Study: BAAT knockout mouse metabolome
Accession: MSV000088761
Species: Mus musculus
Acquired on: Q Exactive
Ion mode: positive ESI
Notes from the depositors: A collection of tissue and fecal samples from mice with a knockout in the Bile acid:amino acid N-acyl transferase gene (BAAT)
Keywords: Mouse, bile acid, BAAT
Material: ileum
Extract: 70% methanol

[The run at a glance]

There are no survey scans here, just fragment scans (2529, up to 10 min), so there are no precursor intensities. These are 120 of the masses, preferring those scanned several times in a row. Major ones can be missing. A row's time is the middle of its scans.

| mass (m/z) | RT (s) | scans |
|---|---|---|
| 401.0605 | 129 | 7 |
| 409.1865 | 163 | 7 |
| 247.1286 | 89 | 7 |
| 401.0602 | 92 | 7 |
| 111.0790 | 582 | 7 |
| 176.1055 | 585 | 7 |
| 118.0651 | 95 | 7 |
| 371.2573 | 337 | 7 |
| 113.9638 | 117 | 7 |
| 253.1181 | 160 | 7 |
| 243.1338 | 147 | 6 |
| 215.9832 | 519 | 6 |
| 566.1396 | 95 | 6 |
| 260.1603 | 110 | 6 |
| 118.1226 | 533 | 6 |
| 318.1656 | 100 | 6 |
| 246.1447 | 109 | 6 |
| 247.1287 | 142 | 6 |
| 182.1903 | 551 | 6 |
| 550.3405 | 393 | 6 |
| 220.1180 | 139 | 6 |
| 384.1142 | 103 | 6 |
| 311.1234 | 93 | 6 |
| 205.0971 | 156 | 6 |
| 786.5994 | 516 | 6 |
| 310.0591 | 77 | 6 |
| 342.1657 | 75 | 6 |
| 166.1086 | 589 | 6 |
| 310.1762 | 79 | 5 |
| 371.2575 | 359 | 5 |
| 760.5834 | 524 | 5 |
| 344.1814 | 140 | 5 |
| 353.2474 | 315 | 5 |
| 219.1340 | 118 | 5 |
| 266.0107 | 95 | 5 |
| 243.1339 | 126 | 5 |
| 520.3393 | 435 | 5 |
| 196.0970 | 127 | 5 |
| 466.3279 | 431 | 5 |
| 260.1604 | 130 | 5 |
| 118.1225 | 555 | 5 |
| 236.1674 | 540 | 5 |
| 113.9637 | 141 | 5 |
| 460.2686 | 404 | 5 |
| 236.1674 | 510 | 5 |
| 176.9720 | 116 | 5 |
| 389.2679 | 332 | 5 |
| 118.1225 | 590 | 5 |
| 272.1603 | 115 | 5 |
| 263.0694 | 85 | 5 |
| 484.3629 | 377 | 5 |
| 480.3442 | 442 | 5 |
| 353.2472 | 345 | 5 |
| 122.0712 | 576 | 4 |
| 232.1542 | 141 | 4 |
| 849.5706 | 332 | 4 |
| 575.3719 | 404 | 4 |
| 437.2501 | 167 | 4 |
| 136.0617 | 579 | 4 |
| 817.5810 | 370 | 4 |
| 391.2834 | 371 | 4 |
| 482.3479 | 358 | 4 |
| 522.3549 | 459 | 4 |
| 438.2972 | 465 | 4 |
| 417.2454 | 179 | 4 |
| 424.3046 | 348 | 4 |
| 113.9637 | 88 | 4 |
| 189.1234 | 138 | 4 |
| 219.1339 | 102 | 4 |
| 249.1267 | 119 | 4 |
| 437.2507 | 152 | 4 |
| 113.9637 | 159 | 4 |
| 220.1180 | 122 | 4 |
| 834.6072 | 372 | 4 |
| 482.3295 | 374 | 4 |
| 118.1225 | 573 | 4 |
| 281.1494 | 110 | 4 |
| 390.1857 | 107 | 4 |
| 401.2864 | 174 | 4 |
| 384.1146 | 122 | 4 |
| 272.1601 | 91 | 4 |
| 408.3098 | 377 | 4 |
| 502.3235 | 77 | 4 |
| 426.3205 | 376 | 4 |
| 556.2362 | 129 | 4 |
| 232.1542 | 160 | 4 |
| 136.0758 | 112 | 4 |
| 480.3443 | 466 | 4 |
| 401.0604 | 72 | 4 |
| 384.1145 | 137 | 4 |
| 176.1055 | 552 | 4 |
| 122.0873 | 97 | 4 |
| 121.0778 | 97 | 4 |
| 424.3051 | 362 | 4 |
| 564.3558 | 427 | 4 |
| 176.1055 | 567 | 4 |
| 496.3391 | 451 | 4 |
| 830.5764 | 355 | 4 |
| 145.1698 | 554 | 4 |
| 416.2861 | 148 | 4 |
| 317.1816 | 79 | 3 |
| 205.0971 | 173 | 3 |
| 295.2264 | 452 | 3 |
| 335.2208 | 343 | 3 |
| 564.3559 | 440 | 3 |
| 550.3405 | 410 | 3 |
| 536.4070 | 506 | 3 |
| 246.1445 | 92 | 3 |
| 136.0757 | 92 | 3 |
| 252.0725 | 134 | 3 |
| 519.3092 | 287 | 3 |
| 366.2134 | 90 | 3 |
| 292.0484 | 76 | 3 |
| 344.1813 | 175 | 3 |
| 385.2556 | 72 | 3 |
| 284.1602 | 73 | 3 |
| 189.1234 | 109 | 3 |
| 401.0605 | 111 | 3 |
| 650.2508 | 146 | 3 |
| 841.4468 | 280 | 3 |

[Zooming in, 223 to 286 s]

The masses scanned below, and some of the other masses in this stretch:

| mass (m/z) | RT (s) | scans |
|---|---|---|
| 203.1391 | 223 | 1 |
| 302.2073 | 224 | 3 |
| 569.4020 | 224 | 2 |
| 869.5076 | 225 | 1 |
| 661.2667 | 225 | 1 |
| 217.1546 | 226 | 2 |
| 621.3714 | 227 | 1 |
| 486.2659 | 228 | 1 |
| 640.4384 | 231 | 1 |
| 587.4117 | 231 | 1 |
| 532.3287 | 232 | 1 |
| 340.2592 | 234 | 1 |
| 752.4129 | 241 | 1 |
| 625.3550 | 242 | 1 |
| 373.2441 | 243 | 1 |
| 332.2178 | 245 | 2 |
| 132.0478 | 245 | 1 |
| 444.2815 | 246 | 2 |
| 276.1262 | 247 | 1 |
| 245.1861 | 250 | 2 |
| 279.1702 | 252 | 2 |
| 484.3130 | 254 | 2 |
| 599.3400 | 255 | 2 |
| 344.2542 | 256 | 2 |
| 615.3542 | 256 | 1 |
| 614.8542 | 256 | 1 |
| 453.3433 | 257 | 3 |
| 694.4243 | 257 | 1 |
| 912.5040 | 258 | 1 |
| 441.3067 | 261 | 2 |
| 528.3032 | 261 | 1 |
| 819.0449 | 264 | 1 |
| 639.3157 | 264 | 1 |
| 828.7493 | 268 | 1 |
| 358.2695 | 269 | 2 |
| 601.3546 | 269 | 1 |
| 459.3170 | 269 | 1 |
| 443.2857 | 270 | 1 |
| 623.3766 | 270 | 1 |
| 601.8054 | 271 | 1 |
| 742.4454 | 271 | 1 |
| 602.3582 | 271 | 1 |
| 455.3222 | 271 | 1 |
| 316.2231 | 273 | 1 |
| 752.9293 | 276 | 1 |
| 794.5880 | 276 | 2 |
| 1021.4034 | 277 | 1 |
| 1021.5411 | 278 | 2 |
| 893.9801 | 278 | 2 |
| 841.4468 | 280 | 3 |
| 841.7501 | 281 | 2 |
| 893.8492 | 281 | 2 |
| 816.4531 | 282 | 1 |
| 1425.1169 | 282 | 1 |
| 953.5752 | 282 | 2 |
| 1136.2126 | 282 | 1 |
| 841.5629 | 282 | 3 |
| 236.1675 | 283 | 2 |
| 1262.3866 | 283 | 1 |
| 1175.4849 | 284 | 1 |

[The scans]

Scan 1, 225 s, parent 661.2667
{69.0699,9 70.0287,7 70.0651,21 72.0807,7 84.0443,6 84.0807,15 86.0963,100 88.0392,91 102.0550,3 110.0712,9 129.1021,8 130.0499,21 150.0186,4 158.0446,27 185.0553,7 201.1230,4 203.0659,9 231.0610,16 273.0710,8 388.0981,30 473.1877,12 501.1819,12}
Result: C26H41N6O14+; most likely C26H40N6O14 as [M+H]+. No structure assigned. (p = 0.92). Likely class: Carboxylic acids and derivatives.
Chance of each structure for C26H40N6O14 [M+H]+:
CCC(C)C(NC(=O)C(CC(=O)O)NC(=O)C(CC(=O)O)NC(=O)C(CC(=O)O)NC(C)=O)C(=O)NC(C)C(=O)NC(C)C(=O)O (in silico), p=0.20
other, p=0.80
Peaks:
69.0699 C5H9+
70.0287 C3H4NO+
70.0651 C4H8N+
72.0807 C4H10N+
84.0443 C4H6NO+
84.0807 C5H10N+
86.0963 C5H12N+
88.0392 C3H6NO2+
110.0712 C5H8N3+
129.1021 C6H13N2O+
130.0499 C5H8NO3+
150.0186 C7H4NO3+
158.0446 C6H8NO4+
185.0553 C7H9N2O4+
201.1230 C9H17N2O3+
203.0659 C7H11N2O5+
231.0610 C8H11N2O6+
273.0710 C10H13N2O7+
388.0981 C14H18N3O10+
501.1819 C20H29N4O11+

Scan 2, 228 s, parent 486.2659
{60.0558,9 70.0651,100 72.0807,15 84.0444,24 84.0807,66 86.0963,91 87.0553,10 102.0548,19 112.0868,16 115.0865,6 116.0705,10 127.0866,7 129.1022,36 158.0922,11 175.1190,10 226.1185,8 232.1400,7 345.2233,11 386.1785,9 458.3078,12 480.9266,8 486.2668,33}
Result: Fragments with one fitting formula: 158.0922 C6H12N3O2+, 129.1022 C6H13N2O+, 127.0866 C6H11N2O+, 116.0705 C5H10NO2+, 115.0865 C5H11N2O+, 112.0868 C5H10N3+, 102.0548 C4H8NO2+, 87.0553 C3H7N2O+, 86.0963 C5H12N+, 84.0807 C5H10N+, 84.0444 C4H6NO+, 72.0807 C4H10N+, 70.0651 C4H8N+. No formula scored well. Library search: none.

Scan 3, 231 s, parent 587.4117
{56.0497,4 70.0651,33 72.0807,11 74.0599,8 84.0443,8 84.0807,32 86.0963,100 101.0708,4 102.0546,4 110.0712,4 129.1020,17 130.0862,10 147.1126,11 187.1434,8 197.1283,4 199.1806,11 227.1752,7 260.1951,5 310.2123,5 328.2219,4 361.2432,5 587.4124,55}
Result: C28H55N6O7+; most likely C28H54N6O7 as [M+H]+. No structure assigned. (p = 0.94). Likely class: Carboxylic acids and derivatives.
Peaks:
70.0651 C4H8N+
72.0807 C4H10N+
74.0599 C3H8NO+
84.0443 C4H6NO+
84.0807 C5H10N+
86.0963 C5H12N+
101.0708 C4H9N2O+
102.0546 C4H8NO2+
110.0712 C5H8N3+
129.1020 C6H13N2O+
130.0862 C6H12NO2+
147.1126 C6H15N2O2+
187.1434 C9H19N2O2+
199.1806 C11H23N2O+
227.1752 C12H23N2O2+
310.2123 C16H28N3O3+
328.2219 C16H30N3O4+
361.2432 C16H33N4O5+
587.4124 precursor

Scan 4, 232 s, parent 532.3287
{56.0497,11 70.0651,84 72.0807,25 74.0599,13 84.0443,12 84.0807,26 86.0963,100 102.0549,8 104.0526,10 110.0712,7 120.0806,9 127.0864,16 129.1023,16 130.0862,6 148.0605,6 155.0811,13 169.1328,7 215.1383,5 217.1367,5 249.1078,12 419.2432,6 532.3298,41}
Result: Fragments with one fitting formula: 155.0811 C7H11N2O2+, 148.0605 C5H10NO4+, 130.0862 C6H12NO2+, 129.1023 C6H13N2O+, 127.0864 C6H11N2O+, 120.0806 C8H10N+, 110.0712 C5H8N3+, 102.0549 C4H8NO2+, 86.0963 C5H12N+, 84.0807 C5H10N+, 84.0443 C4H6NO+, 74.0599 C3H8NO+, 72.0807 C4H10N+, 70.0651 C4H8N+, 56.0497 C3H6N+. No formula scored well. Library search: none.

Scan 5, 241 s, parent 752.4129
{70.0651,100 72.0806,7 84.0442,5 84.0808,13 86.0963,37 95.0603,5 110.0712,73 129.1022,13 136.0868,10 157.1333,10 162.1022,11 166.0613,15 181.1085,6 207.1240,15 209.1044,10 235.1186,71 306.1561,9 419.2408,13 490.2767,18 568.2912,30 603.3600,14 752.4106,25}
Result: Best ion formula, uncertain: C42H54N7O6+. Another ion of the same compound would help confirm this. (p = 0.57).
Peaks:
70.0651 C4H8N+
72.0806 C4H10N+
84.0442 C4H6NO+
84.0808 C5H10N+
86.0963 C5H12N+
95.0603 C5H7N2+
110.0712 C5H8N3+
129.1022 C6H13N2O+
136.0868 C7H10N3+
157.1333 C8H17N2O+
162.1022 C9H12N3+
166.0613 C7H8N3O2+
181.1085 C8H13N4O+
207.1240 C10H15N4O+
235.1186 C11H15N4O2+
306.1561 C14H20N5O3+
419.2408 C20H31N6O4+
490.2767 C23H36N7O5+
568.2912 C33H38N5O4+
752.4106 precursor

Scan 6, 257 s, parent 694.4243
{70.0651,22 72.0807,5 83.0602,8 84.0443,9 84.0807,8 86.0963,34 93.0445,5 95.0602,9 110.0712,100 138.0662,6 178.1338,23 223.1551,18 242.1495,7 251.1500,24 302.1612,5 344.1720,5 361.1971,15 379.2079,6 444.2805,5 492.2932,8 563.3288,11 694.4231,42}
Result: C32H56N9O8+; most likely C32H55N9O8 as [M+H]+. No structure assigned. (p = 0.90).
Peaks:
70.0651 C4H8N+
72.0807 C4H10N+
83.0602 C4H7N2+
84.0443 C4H6NO+
84.0807 C5H10N+
86.0963 C5H12N+
93.0445 C5H5N2+
95.0602 C5H7N2+
110.0712 C5H8N3+
138.0662 C6H8N3O+
178.1338 C10H16N3+
223.1551 C11H19N4O+
242.1495 C11H20N3O3+
251.1500 C12H19N4O2+
302.1612 C15H20N5O2+
344.1720 C17H22N5O3+
444.2805 C20H38N5O6+
492.2932 C23H38N7O5+
563.3288 C26H43N8O6+
694.4231 precursor

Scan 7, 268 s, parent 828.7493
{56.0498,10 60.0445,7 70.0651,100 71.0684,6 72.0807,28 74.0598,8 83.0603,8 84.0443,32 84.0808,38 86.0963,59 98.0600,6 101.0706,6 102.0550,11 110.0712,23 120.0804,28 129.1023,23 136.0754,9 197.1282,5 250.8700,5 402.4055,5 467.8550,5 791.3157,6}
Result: Fragments with one fitting formula: 136.0754 C8H10NO+, 129.1023 C6H13N2O+, 120.0804 C8H10N+, 110.0712 C5H8N3+, 102.0550 C4H8NO2+, 101.0706 C4H9N2O+, 98.0600 C5H8NO+, 86.0963 C5H12N+, 84.0808 C5H10N+, 84.0443 C4H6NO+, 83.0603 C4H7N2+, 74.0598 C3H8NO+, 72.0807 C4H10N+, 70.0651 C4H8N+, 60.0445 C2H6NO+, 56.0498 C3H6N+. No formula scored well. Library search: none.

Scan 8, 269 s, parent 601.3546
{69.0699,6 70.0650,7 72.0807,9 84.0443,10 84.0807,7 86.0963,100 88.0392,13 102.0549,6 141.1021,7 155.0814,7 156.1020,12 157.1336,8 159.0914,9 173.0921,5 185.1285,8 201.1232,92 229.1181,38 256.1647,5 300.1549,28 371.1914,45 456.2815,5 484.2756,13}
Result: C27H49N6O9+; most likely C27H48N6O9 as [M+H]+. No structure assigned. (p = 0.99). Likely class: Carboxylic acids and derivatives.
Peaks:
69.0699 C5H9+
70.0650 C4H8N+
72.0807 C4H10N+
84.0443 C4H6NO+
84.0807 C5H10N+
86.0963 C5H12N+
88.0392 C3H6NO2+
102.0549 C4H8NO2+
141.1021 C7H13N2O+
155.0814 C7H11N2O2+
156.1020 C8H14NO2+
157.1336 C8H17N2O+
159.0914 C10H11N2+
173.0921 C7H13N2O3+
185.1285 C9H17N2O2+
201.1232 C9H17N2O3+
229.1181 C10H17N2O4+
256.1647 C12H22N3O3+
300.1549 C13H22N3O5+
371.1914 C16H27N4O6+
456.2815 C21H38N5O6+
484.2756 C22H38N5O7+

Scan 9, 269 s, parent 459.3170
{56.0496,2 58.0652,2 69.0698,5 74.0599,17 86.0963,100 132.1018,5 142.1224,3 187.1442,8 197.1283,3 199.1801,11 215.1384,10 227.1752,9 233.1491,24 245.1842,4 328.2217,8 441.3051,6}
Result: C22H43N4O6+; most likely C22H42N4O6 as [M+H]+. No structure assigned. (p = 0.99). Likely class: Polypeptides.
Peaks:
69.0698 C5H9+
74.0599 C3H8NO+
86.0963 C5H12N+
132.1018 C6H14NO2+
187.1442 C9H19N2O2+
199.1801 C11H23N2O+
215.1384 C10H19N2O3+
227.1752 C12H23N2O2+
233.1491 C10H21N2O4+
328.2217 C16H30N3O4+
441.3051 C22H41N4O5+ (H2O lost)

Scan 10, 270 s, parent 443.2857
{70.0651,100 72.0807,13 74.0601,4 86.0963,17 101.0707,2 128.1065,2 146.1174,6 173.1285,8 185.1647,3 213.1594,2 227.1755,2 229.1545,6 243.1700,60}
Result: C21H39N4O6+; most likely C21H38N4O6 as [M+H]+. No structure assigned. (p = 0.91).
Peaks:
70.0651 C4H8N+
72.0807 C4H10N+
86.0963 C5H12N+
146.1174 C7H16NO2+
173.1285 C8H17N2O2+
229.1545 C11H21N2O3+
243.1700 C12H23N2O3+

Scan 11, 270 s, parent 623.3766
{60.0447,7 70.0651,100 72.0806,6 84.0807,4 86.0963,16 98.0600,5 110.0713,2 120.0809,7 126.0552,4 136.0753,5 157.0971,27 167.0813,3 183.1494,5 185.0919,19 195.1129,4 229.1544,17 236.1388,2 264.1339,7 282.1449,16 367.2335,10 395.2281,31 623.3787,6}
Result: Fragments with one fitting formula: 157.0971 C7H13N2O2+, 136.0753 C8H10NO+, 120.0809 C8H10N+, 86.0963 C5H12N+, 72.0806 C4H10N+, 70.0651 C4H8N+, 60.0447 C2H6NO+. Tentative formulas, best first: C30H51N6O8+ 0.20. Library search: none.

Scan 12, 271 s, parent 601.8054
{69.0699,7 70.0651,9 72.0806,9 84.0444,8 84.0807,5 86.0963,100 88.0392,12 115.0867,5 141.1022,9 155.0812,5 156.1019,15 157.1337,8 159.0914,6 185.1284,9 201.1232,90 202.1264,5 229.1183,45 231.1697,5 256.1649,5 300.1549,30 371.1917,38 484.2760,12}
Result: Fragments with one fitting formula: 159.0914 C10H11N2+, 157.1337 C8H17N2O+, 156.1019 C8H14NO2+, 141.1022 C7H13N2O+, 88.0392 C3H6NO2+, 86.0963 C5H12N+, 84.0807 C5H10N+, 84.0444 C4H6NO+, 72.0806 C4H10N+, 70.0651 C4H8N+, 69.0699 C5H9+. No formula scored well. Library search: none.

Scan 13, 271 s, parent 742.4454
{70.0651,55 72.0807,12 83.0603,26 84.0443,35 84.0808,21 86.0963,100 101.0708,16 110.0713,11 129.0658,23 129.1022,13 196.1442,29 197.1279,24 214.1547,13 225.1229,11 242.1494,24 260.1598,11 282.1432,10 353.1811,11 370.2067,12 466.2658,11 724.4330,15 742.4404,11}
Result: Tentative formulas, best first: C39H58F2N7O5+ 0.71; C41H64N3O7S+ 0.22. If right, neutral C39H57F2N7O5, [M+H]+. If C39H58F2N7O5+: assigned ions: 724.4330 C39H56F2N7O4+, 466.2658 C28H34F2N3O+, 260.1598 C11H22N3O4+, 242.1494 C11H20N3O3+, 225.1229 C11H17N2O3+, 214.1547 C10H20N3O2+, 197.1279 C10H17N2O2+, 196.1442 C10H18N3O+, 129.1022 C6H13N2O+, 129.0658 C5H9N2O2+, 110.0713 C5H8N3+, 101.0708 C4H9N2O+, 86.0963 C5H12N+, 84.0808 C5H10N+, 84.0443 C4H6NO+, 83.0603 C4H7N2+, 72.0807 C4H10N+, 70.0651 C4H8N+. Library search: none.

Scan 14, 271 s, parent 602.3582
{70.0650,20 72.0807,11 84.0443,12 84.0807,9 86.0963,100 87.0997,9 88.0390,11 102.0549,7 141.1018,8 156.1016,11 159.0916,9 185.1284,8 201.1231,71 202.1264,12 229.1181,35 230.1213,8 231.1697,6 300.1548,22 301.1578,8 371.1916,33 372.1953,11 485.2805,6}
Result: C27H49N6O9+; most likely C27H48N6O9 as [M+H]+. No structure assigned. (p = 0.87) Likely class: Carboxylic acids and derivatives. What was isolated is the M+1 isotope of that ion.

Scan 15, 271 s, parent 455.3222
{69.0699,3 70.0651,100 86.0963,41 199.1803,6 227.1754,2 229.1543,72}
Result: Ion formula C23H43N4O5+; adduct and structure open. (p = 1.00).
Peaks:
70.0651 C4H8N+
86.0963 C5H12N+
199.1803 C11H23N2O+
229.1543 C11H21N2O3+

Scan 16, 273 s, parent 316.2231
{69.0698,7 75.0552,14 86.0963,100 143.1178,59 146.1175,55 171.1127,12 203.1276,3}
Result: C15H30N3O4+; most likely C15H29N3O4 as [M+H]+. No structure assigned. (p = 0.99).
Peaks:
69.0698 C5H9+
75.0552 C2H7N2O+
86.0963 C5H12N+
143.1178 C7H15N2O+
146.1175 C7H16NO2+
171.1127 C8H15N2O2+

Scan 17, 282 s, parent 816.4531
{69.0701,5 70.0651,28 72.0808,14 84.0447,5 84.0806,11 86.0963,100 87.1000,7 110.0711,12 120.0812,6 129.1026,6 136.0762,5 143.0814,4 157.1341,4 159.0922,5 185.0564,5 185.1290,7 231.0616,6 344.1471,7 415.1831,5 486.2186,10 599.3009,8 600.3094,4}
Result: Fragments with one fitting formula: 129.1026 C6H13N2O+, 120.0812 C8H10N+, 110.0711 C5H8N3+, 86.0963 C5H12N+, 84.0806 C5H10N+, 84.0447 C4H6NO+, 72.0808 C4H10N+, 70.0651 C4H8N+, 69.0701 C5H9+. No formula scored well. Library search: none.

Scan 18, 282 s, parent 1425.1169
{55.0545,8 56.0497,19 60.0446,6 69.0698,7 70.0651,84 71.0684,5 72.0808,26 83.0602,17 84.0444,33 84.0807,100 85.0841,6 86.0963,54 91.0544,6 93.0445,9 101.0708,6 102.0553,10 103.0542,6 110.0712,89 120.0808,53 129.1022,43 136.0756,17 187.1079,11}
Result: Fragments with one fitting formula: 136.0756 C8H10NO+, 129.1022 C6H13N2O+, 120.0808 C8H10N+, 110.0712 C5H8N3+, 103.0542 C8H7+, 102.0553 C4H8NO2+, 101.0708 C4H9N2O+, 93.0445 C5H5N2+, 91.0544 C7H7+, 86.0963 C5H12N+, 84.0807 C5H10N+, 84.0444 C4H6NO+, 83.0602 C4H7N2+, 72.0808 C4H10N+, 70.0651 C4H8N+, 69.0698 C5H9+, 60.0446 C2H6NO+, 56.0497 C3H6N+, 55.0545 C4H7+. No formula scored well. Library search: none.

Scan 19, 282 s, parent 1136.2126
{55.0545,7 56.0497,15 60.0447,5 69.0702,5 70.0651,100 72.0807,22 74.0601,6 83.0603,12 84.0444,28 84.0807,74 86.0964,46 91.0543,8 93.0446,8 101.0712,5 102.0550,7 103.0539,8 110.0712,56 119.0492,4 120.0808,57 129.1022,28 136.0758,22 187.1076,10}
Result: Fragments with one fitting formula: 136.0758 C8H10NO+, 129.1022 C6H13N2O+, 120.0808 C8H10N+, 110.0712 C5H8N3+, 103.0539 C8H7+, 102.0550 C4H8NO2+, 101.0712 C4H9N2O+, 93.0446 C5H5N2+, 91.0543 C7H7+, 86.0964 C5H12N+, 84.0807 C5H10N+, 84.0444 C4H6NO+, 83.0603 C4H7N2+, 74.0601 C3H8NO+, 72.0807 C4H10N+, 70.0651 C4H8N+, 69.0702 C5H9+, 60.0447 C2H6NO+, 56.0497 C3H6N+, 55.0545 C4H7+. No formula scored well. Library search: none.

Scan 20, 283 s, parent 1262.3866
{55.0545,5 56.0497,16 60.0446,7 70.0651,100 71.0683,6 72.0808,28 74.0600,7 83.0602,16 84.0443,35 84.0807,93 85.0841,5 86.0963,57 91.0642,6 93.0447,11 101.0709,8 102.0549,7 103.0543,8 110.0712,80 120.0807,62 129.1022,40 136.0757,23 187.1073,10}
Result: Fragments with one fitting formula: 136.0757 C8H10NO+, 129.1022 C6H13N2O+, 120.0807 C8H10N+, 110.0712 C5H8N3+, 103.0543 C8H7+, 102.0549 C4H8NO2+, 101.0709 C4H9N2O+, 93.0447 C5H5N2+, 86.0963 C5H12N+, 84.0807 C5H10N+, 84.0443 C4H6NO+, 83.0602 C4H7N2+, 74.0600 C3H8NO+, 72.0808 C4H10N+, 70.0651 C4H8N+, 60.0446 C2H6NO+, 56.0497 C3H6N+, 55.0545 C4H7+. No formula scored well. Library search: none.

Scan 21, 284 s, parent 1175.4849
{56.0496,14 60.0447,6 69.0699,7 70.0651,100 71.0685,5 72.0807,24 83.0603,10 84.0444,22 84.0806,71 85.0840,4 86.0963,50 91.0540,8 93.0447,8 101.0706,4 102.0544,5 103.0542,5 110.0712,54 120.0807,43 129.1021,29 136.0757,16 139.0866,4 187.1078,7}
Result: Fragments with one fitting formula: 136.0757 C8H10NO+, 129.1021 C6H13N2O+, 120.0807 C8H10N+, 110.0712 C5H8N3+, 102.0544 C4H8NO2+, 93.0447 C5H5N2+, 91.0540 C7H7+, 86.0963 C5H12N+, 84.0806 C5H10N+, 84.0444 C4H6NO+, 83.0603 C4H7N2+, 72.0807 C4H10N+, 70.0651 C4H8N+, 69.0699 C5H9+, 60.0447 C2H6NO+, 56.0496 C3H6N+. No formula scored well. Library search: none.

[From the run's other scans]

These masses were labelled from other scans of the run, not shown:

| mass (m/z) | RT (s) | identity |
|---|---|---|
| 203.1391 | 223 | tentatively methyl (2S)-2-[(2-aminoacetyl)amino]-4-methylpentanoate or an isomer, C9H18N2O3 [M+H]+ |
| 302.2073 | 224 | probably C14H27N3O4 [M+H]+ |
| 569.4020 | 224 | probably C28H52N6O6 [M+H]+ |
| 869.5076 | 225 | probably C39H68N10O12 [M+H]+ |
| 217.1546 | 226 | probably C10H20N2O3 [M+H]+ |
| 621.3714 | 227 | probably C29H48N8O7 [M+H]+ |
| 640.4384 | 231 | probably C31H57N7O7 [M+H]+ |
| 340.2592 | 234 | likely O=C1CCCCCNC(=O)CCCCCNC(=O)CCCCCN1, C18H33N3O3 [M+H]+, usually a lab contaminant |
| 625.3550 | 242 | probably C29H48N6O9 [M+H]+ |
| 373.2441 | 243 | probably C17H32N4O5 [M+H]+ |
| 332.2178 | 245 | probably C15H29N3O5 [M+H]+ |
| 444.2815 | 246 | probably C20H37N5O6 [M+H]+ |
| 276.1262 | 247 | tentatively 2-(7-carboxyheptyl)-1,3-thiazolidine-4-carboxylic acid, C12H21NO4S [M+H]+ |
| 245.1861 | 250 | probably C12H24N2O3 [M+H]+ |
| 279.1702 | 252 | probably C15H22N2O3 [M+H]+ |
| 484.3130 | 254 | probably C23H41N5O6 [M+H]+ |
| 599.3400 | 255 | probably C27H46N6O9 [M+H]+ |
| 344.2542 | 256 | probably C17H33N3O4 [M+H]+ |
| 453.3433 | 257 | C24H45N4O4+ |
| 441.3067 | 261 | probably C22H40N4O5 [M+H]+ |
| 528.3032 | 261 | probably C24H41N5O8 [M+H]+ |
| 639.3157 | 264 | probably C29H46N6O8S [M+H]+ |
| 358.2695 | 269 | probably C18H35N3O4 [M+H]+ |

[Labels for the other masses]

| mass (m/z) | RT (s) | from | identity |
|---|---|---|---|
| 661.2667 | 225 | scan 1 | probably C26H40N6O14 [M+H]+ |
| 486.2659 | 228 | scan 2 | no label |
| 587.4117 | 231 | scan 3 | probably C28H54N6O7 [M+H]+ |
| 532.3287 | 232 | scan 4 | no label |
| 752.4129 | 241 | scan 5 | tentatively C42H54N7O6+ |
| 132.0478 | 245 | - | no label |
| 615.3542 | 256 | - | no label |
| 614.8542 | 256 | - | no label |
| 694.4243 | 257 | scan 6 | probably C32H55N9O8 [M+H]+ |
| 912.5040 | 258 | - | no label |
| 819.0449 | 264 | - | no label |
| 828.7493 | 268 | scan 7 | no label |
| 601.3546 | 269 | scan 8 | probably C27H48N6O9 [M+H]+ |
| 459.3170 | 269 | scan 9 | probably C22H42N4O6 [M+H]+ |
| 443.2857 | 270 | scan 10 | probably C21H38N4O6 [M+H]+ |
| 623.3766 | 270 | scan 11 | no label |
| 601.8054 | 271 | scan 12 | no label |
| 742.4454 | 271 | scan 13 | no label |
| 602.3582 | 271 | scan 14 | perhaps an isotope peak of C27H49N6O9+ |
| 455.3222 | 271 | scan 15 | C23H43N4O5+ |
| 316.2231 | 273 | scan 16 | probably C15H29N3O4 [M+H]+ |
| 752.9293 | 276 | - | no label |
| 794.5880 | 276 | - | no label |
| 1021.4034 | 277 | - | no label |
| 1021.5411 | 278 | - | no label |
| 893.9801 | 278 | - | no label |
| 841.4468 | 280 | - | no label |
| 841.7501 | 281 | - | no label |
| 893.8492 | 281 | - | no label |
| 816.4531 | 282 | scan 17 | no label |
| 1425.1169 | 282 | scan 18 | no label |
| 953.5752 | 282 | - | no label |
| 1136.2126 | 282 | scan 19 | no label |
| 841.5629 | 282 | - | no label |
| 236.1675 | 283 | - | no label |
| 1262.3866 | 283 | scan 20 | no label |
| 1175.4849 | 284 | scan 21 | no label |